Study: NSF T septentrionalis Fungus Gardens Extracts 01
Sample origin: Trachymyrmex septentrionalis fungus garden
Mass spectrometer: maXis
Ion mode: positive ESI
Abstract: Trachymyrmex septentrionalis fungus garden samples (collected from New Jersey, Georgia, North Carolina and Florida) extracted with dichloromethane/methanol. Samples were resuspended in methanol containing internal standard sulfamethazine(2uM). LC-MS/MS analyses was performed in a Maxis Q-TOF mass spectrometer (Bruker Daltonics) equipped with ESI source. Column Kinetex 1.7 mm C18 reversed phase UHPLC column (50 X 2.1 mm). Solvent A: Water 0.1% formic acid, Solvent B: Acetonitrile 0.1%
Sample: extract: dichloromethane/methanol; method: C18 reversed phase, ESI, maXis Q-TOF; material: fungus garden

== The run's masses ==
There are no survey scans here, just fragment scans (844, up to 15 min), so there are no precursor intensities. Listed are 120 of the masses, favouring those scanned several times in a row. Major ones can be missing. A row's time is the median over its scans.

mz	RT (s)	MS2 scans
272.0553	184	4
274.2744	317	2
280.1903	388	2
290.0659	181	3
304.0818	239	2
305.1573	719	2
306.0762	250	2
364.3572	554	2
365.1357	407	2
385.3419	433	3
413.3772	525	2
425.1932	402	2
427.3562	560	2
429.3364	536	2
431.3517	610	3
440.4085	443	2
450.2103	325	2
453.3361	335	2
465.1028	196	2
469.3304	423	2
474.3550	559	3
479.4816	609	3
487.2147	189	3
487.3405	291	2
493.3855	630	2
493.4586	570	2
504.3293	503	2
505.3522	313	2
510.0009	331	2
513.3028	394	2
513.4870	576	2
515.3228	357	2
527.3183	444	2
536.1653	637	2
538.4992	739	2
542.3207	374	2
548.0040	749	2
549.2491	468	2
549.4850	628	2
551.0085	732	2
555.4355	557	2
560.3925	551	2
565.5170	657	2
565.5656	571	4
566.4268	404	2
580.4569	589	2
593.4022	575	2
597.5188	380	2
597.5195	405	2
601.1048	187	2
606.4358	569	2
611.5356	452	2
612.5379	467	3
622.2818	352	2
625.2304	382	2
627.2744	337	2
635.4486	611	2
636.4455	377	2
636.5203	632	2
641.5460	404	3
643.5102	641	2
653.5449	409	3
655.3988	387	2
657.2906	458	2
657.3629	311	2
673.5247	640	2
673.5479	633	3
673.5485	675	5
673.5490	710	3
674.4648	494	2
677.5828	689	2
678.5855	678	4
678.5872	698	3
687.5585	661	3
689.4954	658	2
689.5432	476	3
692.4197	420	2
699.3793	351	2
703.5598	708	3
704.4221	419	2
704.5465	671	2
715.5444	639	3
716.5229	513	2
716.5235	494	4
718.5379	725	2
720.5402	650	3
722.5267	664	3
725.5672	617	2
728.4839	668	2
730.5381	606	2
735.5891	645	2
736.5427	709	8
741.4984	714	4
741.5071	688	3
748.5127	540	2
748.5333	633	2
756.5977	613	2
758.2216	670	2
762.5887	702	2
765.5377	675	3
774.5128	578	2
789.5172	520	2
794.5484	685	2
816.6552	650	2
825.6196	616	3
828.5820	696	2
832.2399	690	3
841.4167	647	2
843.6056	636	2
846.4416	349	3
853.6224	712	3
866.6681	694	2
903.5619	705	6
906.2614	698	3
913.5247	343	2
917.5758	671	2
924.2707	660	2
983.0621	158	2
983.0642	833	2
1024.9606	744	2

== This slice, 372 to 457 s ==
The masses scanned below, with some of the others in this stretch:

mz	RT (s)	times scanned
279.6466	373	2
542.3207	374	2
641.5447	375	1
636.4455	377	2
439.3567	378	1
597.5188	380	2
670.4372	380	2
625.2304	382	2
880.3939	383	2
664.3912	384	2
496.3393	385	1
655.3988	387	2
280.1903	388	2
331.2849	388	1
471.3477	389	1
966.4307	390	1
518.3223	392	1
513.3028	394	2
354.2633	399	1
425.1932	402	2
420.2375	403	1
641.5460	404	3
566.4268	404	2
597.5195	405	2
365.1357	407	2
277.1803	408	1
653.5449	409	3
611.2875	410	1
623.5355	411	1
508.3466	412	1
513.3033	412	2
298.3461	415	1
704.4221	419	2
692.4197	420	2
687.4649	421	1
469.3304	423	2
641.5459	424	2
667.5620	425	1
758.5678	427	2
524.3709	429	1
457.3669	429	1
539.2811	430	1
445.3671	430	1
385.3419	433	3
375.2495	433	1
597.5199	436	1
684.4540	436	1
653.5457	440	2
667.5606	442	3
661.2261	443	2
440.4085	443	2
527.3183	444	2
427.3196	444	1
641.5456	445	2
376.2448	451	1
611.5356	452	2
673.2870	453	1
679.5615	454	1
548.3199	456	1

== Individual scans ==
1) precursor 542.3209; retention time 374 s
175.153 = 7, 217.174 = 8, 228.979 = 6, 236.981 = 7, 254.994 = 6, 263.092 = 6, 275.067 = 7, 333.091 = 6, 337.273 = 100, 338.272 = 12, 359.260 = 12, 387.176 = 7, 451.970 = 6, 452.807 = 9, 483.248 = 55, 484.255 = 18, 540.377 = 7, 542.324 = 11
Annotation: A weak lead: LPC 18:2, C26H50NO7P, [M+Na]+. Estimated probability 0.57.
Peak formulas, by exact mass:
  m/z 542.324 precursor
  m/z 483.248 C23H41NaO7P+ loss of C3H9N
  m/z 337.273 C21H37O3+

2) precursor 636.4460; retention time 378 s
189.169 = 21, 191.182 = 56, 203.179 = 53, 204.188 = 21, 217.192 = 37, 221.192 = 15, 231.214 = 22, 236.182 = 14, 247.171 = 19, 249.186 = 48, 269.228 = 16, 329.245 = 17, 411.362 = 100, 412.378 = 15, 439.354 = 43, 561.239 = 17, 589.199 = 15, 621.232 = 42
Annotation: Likely CC1(C)CCC2(C(=O)OC3OC(CO)C(O)C(O)C3O)CCC3(C)C(=CCC4C5(C)CCC(O)C(C)(C)C5CCC43C)C2C1 or a close isomer (C36H58O8, [M+NH4]+).

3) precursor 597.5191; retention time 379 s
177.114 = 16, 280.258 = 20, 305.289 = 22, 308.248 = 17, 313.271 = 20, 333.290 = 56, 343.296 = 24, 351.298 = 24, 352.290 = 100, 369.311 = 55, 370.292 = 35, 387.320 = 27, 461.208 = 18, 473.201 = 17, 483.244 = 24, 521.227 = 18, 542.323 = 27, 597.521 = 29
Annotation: Best ion formula, uncertain: C35H69N2O5+.

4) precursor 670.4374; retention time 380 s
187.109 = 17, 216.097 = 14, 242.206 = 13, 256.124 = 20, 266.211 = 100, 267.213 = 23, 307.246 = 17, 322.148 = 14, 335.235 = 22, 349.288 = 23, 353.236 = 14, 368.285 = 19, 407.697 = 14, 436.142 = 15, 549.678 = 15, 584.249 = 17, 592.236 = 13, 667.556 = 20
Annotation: Best ion formula, uncertain: C33H60N5O9+. A better scan would help confirm this. Estimated probability 0.72.
Ranked candidates for C33H59N5O9 [M+H]+:
  Stephensiolide I, CCCCCCCCCCCC(=O)NC1C(=O)NC(CO)C(=O)NC(CO)C(=O)NC(C(C)C)C(=O)NC(C(C)CC)C(=O)OC1C, p=24%
  not listed, p=76%
Peak formulas, by exact mass:
  m/z 368.285 C15H38N5O5+
  m/z 353.236 C23H31NO2+•
  m/z 349.288 C26H37+
  m/z 335.235 C22H29N3+•
  m/z 266.211 C16H28NO2+
  m/z 256.124 C6H18N5O6+

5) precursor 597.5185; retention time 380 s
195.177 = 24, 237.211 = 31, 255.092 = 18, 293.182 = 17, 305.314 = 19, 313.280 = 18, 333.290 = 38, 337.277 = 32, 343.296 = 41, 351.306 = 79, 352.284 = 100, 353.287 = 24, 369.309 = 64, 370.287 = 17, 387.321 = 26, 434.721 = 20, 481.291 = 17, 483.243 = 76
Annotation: Best ion formula, uncertain: C35H69N2O5+. Much of the strong signal is not assigned to this ion.

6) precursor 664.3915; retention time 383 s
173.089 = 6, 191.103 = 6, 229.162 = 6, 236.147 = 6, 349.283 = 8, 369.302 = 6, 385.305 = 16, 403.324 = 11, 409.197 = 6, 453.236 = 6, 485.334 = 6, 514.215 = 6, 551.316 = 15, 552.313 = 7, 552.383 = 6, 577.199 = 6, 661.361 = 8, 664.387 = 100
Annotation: Best ion formula, uncertain: C31H55N5NaO9+. A better scan would help confirm this. Estimated probability 0.76.
Ranked candidates for C31H55N5O9 [M+Na]+:
  Stephensiolide D, CCCCCCCCCC(=O)NC1C(=O)NC(CO)C(=O)NC(CO)C(=O)NC(C(C)C)C(=O)NC(C(C)CC)C(=O)OC1C, p=26%
  CCCCCCC1OC(=O)CN=C(O)C(C(C)O)N=C(O)C(CO)N=C(O)C(C(C)C)N=C(O)C(CC(C)C)N(C)C(=O)C1C, p=6%
  CCCCCCC1OC(=O)CNC(=O)C(C(C)O)NC(=O)C(CO)NC(=O)C(C(C)CC)NC(=O)C(CC(C)C)NC(=O)C1C, p=4%
  not listed, p=64%
Peak formulas, by exact mass:
  m/z 664.387 precursor
  m/z 551.316 C26H46N3NaO8+•
  m/z 409.197 C20H29N2O7+
  m/z 403.324 C29H41N+•
  m/z 369.302 C23H37N4+
  m/z 349.283 C19H38N2NaO2+
  m/z 229.162 C8H22N4NaO2+
  m/z 173.089 C5H14N2NaO3+

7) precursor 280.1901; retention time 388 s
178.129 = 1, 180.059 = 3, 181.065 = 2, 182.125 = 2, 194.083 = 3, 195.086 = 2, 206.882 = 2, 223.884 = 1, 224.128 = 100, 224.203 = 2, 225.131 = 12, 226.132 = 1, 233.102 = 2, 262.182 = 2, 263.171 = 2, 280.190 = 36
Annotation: Ion C16H26NO3+, likely [M+H]+ of C16H25NO3; structure open. A better scan would help confirm this. Estimated probability 0.72.
Peak formulas, by exact mass:
  m/z 280.190 precursor
  m/z 224.128 C12H18NO3+ loss of C4H8

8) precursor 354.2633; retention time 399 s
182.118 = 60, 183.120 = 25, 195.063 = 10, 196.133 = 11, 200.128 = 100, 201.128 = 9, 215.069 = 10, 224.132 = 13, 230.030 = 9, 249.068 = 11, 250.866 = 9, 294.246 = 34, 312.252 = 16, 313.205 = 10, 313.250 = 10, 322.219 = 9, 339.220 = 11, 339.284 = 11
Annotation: The ion is C20H36NO4+. Estimated probability 0.98.
Peak formulas, by exact mass:
  m/z 312.252 C18H34NO3+ loss of C2H2O
  m/z 200.128 C10H18NO3+ loss of C10H18O
  m/z 196.133 C11H18NO2+ loss of C9H18O2
  m/z 182.118 C10H16NO2+ loss of C10H20O2

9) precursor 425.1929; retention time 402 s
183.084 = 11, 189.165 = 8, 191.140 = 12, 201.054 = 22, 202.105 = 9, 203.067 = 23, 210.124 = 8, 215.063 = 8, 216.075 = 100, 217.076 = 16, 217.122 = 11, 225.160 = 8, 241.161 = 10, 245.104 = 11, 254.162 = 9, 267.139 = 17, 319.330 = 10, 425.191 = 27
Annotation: Best ion formula, uncertain: C23H30NaO6+. Estimated probability 0.57.
Ranked candidates for C23H30O6 [M+Na]+:
  C=CCc1cc(OC)c(OC(C)Cc2cc(OC)c(OC)c(OC)c2)c(OC)c1, p=29%
  C=CCc1cc(OC)c(OC(C)C(OCC)c2ccc(O)c(OC)c2)c(OC)c1, p=20%
  not listed, p=51%
Peak formulas, by exact mass:
  m/z 425.191 precursor
  m/z 267.139 C18H19O2+ loss of C5H11NaO4
  m/z 217.122 C14H17O2+
  m/z 216.075 C11H13NaO3+•
  m/z 203.067 C10H12NaO3+
  m/z 201.054 C12H9O3+
  m/z 191.140 C11H20NaO+

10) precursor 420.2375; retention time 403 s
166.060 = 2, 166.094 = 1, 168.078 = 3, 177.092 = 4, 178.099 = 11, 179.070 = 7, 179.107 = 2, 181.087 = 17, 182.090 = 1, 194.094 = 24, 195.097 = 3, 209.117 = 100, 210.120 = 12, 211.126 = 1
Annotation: Ion C23H34NO6+, likely [M+NH4]+ of C23H30O6; structure open. Estimated probability 0.98. Class: Benzene and substituted derivatives.
Ranked candidates for C23H30O6 [M+NH4]+:
  C=CCc1cc(OC)c(OC(C)Cc2cc(OC)c(OC)c(OC)c2)c(OC)c1, p=22%
  CC=Cc1cc(OC)c(OC(C)Cc2ccc(OC)c(OC)c2OC)c(OC)c1, p=4%
  C=CCOc1c(OC)cc(C(C)Cc2cc(OC)c(OC)c(OC)c2)cc1OC, p=3%
  not listed, p=71%
Peak formulas, by exact mass:
  m/z 209.117 C12H17O3+
  m/z 194.094 C11H14O3+•
  m/z 179.070 C10H11O3+
  m/z 178.099 C11H14O2+•

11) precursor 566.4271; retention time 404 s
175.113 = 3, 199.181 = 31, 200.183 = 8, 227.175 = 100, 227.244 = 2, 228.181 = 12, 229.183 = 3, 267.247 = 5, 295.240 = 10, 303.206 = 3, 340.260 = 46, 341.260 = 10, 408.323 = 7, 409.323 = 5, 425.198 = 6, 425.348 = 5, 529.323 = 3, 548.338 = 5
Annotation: Ion C30H56N5O5+, likely [M+H]+ of C30H55N5O5; structure open. Estimated probability 0.96.
Ranked candidates for C30H55N5O5 [M+H]+:
  CC(C)CC1NC(=O)C(CC(C)C)NC(=O)C(CC(C)C)NC(=O)C(CC(C)C)NC(=O)C(CC(C)C)NC1=O, p=19%
  Viscumamide, CCC(C)C1NC(=O)C(CC(C)C)NC(=O)C(C(C)CC)NC(=O)C(CC(C)C)NC(=O)C(CC(C)C)NC1=O, p=13%
  Clavatustide C, CCC(C)C1NC(=O)C(CC(C)C)NC(=O)C(CC(C)C)NC(=O)C(CC(C)C)NC(=O)C(C(C)CC)NC1=O, p=7%
  Cyclo-(L-Ile-Leu-Leu-Leu-Leu), CCC(C)C1NC(=O)C(CC(C)C)NC(=O)C(CC(C)C)NC(=O)C(CC(C)C)NC(=O)C(CC(C)C)NC1=O, p=7%
  not listed, p=54%
Peak formulas, by exact mass:
  m/z 425.348 C23H45N4O3+ loss of C7H11NO2
  m/z 408.323 C23H42N3O3+ loss of C7H14N2O2
  m/z 295.240 C22H31+
  m/z 227.175 C12H23N2O2+
  m/z 199.181 C11H23N2O+

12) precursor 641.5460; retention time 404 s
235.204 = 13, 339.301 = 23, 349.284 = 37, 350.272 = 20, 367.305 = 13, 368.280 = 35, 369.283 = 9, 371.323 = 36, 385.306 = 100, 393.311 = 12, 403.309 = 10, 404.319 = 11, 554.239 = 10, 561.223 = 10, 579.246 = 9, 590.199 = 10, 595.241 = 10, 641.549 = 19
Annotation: Best ion formula, uncertain: C37H73N2O6+. Estimated probability 0.57.
Peak formulas, by exact mass:
  m/z 641.549 precursor
  m/z 385.306 C21H41N2O4+
  m/z 368.280 C21H38NO4+
  m/z 350.272 C24H34N2+•
  m/z 349.284 C21H37N2O2+
  m/z 339.301 C20H39N2O2+

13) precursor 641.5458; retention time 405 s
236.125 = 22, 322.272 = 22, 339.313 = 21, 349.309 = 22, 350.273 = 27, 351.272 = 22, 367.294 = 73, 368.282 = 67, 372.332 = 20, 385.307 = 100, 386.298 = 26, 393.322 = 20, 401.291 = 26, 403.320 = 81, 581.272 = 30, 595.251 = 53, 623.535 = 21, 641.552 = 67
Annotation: Best ion formula, uncertain: C37H73N2O6+.

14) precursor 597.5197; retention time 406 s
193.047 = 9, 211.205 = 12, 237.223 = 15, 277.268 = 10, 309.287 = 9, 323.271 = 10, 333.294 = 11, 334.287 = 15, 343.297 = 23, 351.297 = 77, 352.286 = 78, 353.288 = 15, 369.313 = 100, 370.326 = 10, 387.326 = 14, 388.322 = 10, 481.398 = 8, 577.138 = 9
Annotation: Best ion formula, uncertain: C35H69N2O5+. This spectrum alone may not be enough to confirm it.

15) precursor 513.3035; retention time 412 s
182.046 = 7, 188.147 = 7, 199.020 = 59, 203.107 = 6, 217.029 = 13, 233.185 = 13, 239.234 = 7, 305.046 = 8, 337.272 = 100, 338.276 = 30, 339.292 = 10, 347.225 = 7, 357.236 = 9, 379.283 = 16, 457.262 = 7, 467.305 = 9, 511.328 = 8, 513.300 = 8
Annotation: Best ion formula, uncertain: C25H46NaO9+. A better scan would help confirm this.

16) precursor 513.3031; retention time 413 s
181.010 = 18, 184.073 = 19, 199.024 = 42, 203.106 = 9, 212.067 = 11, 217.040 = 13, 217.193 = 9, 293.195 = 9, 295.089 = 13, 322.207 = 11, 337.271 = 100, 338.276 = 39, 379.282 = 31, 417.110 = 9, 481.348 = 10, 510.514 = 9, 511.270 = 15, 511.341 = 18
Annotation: Best ion formula, uncertain: C25H46NaO9+. Estimated probability 0.75.
Peak formulas, by exact mass:
  m/z 337.271 C19H38NaO3+ loss of C6H8O6
  m/z 293.195 C14H29O6+
  m/z 212.067 C10H12O5+•
  m/z 203.106 C13H15O2+
  m/z 199.024 C8H7O6+
  m/z 181.010 C6H6NaO5+

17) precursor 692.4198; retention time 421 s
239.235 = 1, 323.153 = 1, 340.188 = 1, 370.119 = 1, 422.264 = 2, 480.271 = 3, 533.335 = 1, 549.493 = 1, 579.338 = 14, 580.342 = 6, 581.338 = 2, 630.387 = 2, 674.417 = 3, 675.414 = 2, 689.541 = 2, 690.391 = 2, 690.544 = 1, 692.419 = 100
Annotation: Best ion formula, uncertain: C33H59N5NaO9+. Estimated probability 0.57.
Ranked candidates for C33H59N5O9 [M+Na]+:
  Stephensiolide I, CCCCCCCCCCCC(=O)NC1C(=O)NC(CO)C(=O)NC(CO)C(=O)NC(C(C)C)C(=O)NC(C(C)CC)C(=O)OC1C, p=18%
  not listed, p=82%
Peak formulas, by exact mass:
  m/z 692.419 precursor
  m/z 675.414 C33H58N5NaO8+•
  m/z 581.338 C28H50N2NaO9+ loss of C5H9N3

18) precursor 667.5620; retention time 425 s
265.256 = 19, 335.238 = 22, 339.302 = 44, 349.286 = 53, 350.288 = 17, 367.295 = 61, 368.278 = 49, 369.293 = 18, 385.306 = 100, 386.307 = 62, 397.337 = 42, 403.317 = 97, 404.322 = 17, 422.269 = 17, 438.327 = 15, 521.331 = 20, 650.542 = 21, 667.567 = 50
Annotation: Ranked ion formulas (unconfirmed): C39H75N2O6+ 0.23.

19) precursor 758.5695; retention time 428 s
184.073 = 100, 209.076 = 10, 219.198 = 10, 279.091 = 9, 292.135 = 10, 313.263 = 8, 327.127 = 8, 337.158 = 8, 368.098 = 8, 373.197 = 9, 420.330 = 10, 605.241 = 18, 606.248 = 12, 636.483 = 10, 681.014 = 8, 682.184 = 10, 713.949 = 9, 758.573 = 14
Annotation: Fragments are those of a phosphatidylcholine. Mass fits PC 34:2, C42H80NO8P, as [M+H]+. Sum composition; the individual chains are not resolved.
Peak formulas, by exact mass:
  m/z 758.573 precursor
  m/z 373.197 C15H34O8P+
  m/z 219.198 C15H25N+•
  m/z 184.073 C5H15NO4P+

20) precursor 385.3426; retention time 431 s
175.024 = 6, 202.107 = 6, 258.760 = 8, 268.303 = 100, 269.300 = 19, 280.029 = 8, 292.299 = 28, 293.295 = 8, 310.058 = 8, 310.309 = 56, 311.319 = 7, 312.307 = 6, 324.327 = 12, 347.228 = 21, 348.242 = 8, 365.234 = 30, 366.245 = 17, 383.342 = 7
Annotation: Best ion formula, uncertain: C22H45N2O3+. Much of the strong signal is not assigned to this ion.

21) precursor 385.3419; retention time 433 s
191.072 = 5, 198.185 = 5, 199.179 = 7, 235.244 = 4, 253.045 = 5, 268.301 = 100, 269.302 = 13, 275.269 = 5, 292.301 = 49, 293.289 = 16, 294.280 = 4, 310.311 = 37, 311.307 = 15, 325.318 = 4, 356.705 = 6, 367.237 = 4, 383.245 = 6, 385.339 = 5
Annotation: Best ion formula, uncertain: C22H45N2O3+. Estimated probability 0.85.
Peak formulas, by exact mass:
  m/z 385.339 precursor
  m/z 311.307 C19H39N2O+ loss of C3H6O2
  m/z 310.311 C20H40NO+ loss of C2H5NO2
  m/z 294.280 C19H36NO+ loss of C3H9NO2
  m/z 292.301 C20H38N+ loss of C2H7NO3
  m/z 275.269 C15H35N2O2+ loss of C7H10O
  m/z 268.301 C18H38N+ loss of C4H7NO3
  m/z 198.185 C12H24NO+ loss of C10H21NO2

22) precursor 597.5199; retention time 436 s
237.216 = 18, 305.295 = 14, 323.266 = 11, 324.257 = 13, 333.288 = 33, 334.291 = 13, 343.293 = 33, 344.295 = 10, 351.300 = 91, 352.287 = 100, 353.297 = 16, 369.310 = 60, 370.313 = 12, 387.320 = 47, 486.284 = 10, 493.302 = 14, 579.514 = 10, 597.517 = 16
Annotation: Best ion formula, uncertain: C35H69N2O5+. This spectrum alone may not be enough to confirm it.

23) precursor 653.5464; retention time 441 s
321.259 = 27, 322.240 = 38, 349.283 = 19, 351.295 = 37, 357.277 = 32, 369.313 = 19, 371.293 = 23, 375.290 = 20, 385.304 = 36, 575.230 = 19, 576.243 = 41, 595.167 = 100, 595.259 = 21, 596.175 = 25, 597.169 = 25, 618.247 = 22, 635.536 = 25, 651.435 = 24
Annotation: Mass differences fit H2O to 635.536.

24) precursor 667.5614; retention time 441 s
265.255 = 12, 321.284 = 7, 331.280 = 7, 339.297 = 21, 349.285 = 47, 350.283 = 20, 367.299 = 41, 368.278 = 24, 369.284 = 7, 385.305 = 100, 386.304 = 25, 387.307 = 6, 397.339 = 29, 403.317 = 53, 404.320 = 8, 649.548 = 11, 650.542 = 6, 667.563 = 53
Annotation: Ion C39H75N2O6+, likely [M+H]+ of C39H74N2O6; structure open. Estimated probability 0.84.
Peak formulas, by exact mass:
  m/z 667.563 precursor
  m/z 649.548 C39H73N2O5+ loss of H2O
  m/z 403.317 C21H43N2O5+
  m/z 385.305 C21H41N2O4+
  m/z 368.278 C21H38NO4+
  m/z 350.283 C25H36N+
  m/z 349.285 C21H37N2O2+

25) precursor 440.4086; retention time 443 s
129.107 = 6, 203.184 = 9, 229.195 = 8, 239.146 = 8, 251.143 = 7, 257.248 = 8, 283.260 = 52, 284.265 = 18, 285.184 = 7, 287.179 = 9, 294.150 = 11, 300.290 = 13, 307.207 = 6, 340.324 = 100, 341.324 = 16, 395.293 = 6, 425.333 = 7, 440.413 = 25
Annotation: Best ion formula, uncertain: C27H54NO3+. A better scan would help confirm this.

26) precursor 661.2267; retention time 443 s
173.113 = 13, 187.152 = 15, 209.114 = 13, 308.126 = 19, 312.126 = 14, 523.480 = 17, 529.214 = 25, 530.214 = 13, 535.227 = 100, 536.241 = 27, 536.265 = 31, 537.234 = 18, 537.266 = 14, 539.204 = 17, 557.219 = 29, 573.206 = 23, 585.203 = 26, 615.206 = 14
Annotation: Best ion formula, uncertain: C35H34N4NaO8+. This ion alone may not settle the call.

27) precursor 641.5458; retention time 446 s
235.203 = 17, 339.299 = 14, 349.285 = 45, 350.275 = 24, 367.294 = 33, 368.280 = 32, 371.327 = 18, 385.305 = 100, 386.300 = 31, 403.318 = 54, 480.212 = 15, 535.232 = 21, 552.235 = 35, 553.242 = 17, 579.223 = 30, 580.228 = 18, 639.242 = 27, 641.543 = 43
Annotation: Ion C37H73N2O6+, likely [M+H]+ of C37H72N2O6; structure open.

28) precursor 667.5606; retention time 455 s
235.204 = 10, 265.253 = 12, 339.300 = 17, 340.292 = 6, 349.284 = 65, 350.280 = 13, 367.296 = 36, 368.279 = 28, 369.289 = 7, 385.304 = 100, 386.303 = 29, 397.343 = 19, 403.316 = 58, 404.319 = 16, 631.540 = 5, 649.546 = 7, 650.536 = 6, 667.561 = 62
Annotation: Ion C39H75N2O6+, likely [M+H]+ of C39H74N2O6; structure open. Estimated probability 0.85.
Peak formulas, by exact mass:
  m/z 667.561 precursor
  m/z 650.536 C39H72NO6+ loss of NH3
  m/z 631.540 C39H71N2O4+ loss of 2 H2O
  m/z 403.316 C21H43N2O5+
  m/z 397.343 C23H45N2O3+
  m/z 385.304 C21H41N2O4+
  m/z 368.279 C21H38NO4+
  m/z 367.296 C21H39N2O3+
  m/z 350.280 C22H38O3+•
  m/z 349.284 C21H37N2O2+
  m/z 339.300 C20H39N2O2+
  m/z 265.253 C18H33O+

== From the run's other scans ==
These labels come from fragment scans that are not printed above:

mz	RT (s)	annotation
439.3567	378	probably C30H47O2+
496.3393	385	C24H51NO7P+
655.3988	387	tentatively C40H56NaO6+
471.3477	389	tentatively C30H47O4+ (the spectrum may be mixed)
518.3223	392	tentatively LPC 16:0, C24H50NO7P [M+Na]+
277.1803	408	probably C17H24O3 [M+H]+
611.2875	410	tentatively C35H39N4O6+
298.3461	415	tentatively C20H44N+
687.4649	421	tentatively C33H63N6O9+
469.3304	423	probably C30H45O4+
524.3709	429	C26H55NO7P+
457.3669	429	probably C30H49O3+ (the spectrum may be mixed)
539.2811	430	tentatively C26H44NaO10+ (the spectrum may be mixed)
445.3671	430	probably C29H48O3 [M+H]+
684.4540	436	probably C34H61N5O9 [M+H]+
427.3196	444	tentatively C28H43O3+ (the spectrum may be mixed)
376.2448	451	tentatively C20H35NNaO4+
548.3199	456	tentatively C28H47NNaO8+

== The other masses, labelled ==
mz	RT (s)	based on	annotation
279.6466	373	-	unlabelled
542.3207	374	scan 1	tentatively LPC 18:2, C26H50NO7P [M+Na]+
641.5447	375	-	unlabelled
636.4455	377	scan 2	likely CC1(C)CCC2(C(=O)OC3OC(CO)C(O)C(O)C3O)CCC3(C)C(=CCC4C5(C)CCC(O)C(C)(C)C5CCC43C)C2C1 or an isomer, C36H58O8 [M+NH4]+
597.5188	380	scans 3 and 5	tentatively C35H69N2O5+
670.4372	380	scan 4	tentatively C33H60N5O9+
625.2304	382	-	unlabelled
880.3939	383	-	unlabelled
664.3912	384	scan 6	tentatively C31H55N5NaO9+
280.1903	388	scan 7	probably C16H25NO3 [M+H]+
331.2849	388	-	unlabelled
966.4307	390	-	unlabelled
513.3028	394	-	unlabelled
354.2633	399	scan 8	C20H36NO4+
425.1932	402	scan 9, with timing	probably [M+Na]+ of the molecule that gives 420.2375 (C23H30O6)
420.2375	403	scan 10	probably C23H30O6 [M+NH4]+
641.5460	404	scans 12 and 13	tentatively C37H73N2O6+
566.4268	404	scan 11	probably C30H55N5O5 [M+H]+
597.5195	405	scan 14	tentatively C35H69N2O5+
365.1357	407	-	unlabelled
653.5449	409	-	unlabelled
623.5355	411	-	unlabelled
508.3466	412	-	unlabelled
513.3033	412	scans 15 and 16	tentatively C25H46NaO9+
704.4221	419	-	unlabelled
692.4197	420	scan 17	tentatively C33H59N5NaO9+
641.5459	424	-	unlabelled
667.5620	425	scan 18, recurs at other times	unlabelled (perhaps background, or a peak's tail)
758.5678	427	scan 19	PC 34:2, C42H80NO8P [M+H]+
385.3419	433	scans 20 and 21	tentatively C22H45N2O3+ (the spectrum may be mixed)
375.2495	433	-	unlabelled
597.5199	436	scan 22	tentatively C35H69N2O5+
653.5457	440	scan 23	unlabelled
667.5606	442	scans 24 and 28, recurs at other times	probably C39H74N2O6 [M+H]+ (perhaps background, or a peak's tail)
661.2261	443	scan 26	tentatively C35H34N4NaO8+
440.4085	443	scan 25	tentatively C27H54NO3+
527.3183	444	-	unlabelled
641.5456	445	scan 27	probably C37H72N2O6 [M+H]+
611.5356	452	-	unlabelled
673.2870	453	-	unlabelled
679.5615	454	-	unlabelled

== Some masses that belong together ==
- At 403 s, 2 masses probably come from one molecule, C23H30O6: 420.2375 [M+NH4]+ and 425.1932 [M+Na]+.